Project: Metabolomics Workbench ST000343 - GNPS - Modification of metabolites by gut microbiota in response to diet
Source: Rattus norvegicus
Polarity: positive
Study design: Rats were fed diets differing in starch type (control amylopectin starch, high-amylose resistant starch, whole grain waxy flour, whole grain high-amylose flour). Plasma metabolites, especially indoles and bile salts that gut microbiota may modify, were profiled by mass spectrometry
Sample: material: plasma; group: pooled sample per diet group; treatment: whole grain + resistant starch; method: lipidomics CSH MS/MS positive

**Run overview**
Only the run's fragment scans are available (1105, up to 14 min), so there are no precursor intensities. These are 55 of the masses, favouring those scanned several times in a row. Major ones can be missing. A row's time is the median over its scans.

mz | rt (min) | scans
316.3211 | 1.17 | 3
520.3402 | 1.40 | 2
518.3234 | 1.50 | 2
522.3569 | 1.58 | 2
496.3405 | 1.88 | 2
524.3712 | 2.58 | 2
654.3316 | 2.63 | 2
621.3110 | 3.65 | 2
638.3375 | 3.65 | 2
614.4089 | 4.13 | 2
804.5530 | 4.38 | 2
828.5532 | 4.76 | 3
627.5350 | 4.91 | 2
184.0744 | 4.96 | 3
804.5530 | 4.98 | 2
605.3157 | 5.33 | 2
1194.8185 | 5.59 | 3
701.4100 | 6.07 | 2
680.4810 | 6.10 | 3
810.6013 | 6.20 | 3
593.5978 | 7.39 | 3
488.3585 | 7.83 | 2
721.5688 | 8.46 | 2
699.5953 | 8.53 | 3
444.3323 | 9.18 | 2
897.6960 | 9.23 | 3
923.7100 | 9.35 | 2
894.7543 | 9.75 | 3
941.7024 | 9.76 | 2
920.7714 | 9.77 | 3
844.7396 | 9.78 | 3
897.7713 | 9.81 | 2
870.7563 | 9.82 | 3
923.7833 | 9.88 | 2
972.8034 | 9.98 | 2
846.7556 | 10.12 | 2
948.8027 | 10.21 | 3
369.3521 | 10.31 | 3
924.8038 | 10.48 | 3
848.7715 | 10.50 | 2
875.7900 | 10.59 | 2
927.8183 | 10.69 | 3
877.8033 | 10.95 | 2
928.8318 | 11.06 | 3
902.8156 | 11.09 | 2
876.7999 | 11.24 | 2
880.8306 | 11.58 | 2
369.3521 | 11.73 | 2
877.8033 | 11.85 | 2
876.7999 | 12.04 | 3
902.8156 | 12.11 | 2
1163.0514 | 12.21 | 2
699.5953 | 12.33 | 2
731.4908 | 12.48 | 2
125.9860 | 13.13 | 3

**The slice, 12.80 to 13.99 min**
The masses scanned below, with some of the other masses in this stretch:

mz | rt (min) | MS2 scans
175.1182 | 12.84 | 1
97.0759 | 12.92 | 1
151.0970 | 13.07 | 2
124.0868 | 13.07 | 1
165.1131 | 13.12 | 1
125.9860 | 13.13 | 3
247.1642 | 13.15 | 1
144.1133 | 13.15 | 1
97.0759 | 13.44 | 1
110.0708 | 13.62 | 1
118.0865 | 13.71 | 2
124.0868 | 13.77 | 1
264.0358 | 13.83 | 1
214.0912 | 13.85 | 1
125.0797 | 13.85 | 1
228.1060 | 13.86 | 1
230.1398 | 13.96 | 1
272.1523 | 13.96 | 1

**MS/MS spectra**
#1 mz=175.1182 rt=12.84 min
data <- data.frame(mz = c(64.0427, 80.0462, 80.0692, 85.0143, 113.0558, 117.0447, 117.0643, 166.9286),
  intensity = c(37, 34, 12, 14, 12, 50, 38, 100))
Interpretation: Best ion formula, uncertain: C6H15N4O2+. This scan alone may not settle the call. Much of the strong signal is not assigned to this ion.

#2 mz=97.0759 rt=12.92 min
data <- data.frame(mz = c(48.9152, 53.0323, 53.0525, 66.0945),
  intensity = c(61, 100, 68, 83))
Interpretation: Best ion formula, uncertain: C5H9N2+. Much of the strong signal is not assigned to this ion.

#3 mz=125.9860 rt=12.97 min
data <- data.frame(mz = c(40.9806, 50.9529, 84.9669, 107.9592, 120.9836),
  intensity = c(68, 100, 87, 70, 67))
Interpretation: Reads as inorganic or metal-containing ion. (p = 0.65)

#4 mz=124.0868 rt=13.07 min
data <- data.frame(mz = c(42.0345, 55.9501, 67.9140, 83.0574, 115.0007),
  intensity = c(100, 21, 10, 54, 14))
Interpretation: Ion formula C6H10N3+; adduct and structure open. This scan alone may not settle the call. (p = 0.97).
Peaks: 42.0345 = C2H4N+ (loss of C4H6N2)

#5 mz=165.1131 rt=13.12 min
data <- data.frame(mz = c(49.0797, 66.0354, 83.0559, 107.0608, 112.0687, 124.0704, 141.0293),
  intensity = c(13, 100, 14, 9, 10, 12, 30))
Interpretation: Best ion formula, uncertain: C8H13N4+. This scan alone may not settle the call. Much of the strong signal is not assigned to this ion.

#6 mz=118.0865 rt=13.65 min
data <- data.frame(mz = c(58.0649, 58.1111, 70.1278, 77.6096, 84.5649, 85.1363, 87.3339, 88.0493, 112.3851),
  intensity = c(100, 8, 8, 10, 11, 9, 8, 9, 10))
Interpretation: Ion formula C5H12NO2+; adduct and structure open. This scan alone may not settle the call. (p = 0.91).
Peaks: 58.0649 = C3H8N+ (loss of C2H4O2)

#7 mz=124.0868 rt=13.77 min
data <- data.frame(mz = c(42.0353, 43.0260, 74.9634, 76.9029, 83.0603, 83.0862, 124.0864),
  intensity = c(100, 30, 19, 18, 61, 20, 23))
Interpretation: Best ion formula, uncertain: C6H10N3+. Much of the strong signal is not assigned to this ion.

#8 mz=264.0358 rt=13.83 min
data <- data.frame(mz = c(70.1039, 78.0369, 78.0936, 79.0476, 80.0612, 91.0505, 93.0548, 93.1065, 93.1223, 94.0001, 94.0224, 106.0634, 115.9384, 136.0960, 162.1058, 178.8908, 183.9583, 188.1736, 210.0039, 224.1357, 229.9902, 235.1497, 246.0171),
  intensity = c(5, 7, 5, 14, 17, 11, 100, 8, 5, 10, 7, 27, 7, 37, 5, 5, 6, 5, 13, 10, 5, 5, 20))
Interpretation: Precursor loses 3 H2O to 210.0039. Tentative formulas, best first: C9H14NO4S2+, score 0.21. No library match.

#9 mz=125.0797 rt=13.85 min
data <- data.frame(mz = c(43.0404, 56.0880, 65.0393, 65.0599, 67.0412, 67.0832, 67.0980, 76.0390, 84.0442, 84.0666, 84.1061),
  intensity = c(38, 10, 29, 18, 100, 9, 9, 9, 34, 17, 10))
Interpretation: Formula: undetermined. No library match.

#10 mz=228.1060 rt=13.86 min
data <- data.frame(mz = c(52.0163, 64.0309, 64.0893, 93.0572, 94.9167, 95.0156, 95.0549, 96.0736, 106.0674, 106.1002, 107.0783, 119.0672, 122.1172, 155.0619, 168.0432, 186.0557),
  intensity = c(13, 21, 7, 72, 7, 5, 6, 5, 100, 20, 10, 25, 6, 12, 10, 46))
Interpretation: Best ion formula, uncertain: C11H18NO2S+. The call may need more than this one scan. (p = 0.73).
Peaks: 64.0309 = C5H4+• | 93.0572 = C6H7N+• | 95.0156 = C2H7O2S+ | 106.0674 = C4H12NS+

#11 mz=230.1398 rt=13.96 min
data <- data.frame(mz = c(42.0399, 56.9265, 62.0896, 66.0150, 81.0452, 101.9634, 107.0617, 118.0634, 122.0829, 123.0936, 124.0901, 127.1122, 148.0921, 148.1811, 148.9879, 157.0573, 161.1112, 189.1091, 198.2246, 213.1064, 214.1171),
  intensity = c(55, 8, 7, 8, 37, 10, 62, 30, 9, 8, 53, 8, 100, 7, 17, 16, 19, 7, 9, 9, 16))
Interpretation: Best ion formula, uncertain: C12H16N5+. The call may need more than this one scan. Much of the strong signal is not assigned to this ion.

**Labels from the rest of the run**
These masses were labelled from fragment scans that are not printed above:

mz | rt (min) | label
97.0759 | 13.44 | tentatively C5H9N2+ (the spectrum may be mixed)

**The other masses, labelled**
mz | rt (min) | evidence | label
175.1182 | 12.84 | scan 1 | tentatively C6H15N4O2+ (the spectrum may be mixed)
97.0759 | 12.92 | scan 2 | tentatively C5H9N2+ (the spectrum may be mixed)
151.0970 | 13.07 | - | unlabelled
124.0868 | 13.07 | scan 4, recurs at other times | probably C6H10N3+ (perhaps background, or a peak's tail)
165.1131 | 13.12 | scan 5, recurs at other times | tentatively C8H13N4+ (the spectrum may be mixed) (perhaps background, or a peak's tail)
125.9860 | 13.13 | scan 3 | probably an inorganic or metal-containing ion
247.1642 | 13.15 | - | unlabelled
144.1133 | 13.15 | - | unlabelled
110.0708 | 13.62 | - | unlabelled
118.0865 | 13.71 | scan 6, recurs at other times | probably C5H12NO2+ (perhaps background, or a peak's tail)
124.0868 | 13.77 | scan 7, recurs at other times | tentatively C6H10N3+ (the spectrum may be mixed) (perhaps background, or a peak's tail)
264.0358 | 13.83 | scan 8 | unlabelled
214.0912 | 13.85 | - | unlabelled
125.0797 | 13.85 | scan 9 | unlabelled
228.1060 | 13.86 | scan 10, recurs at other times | tentatively C11H18NO2S+ (perhaps background, or a peak's tail)
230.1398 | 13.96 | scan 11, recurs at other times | tentatively C12H16N5+ (the spectrum may be mixed) (perhaps background, or a peak's tail)
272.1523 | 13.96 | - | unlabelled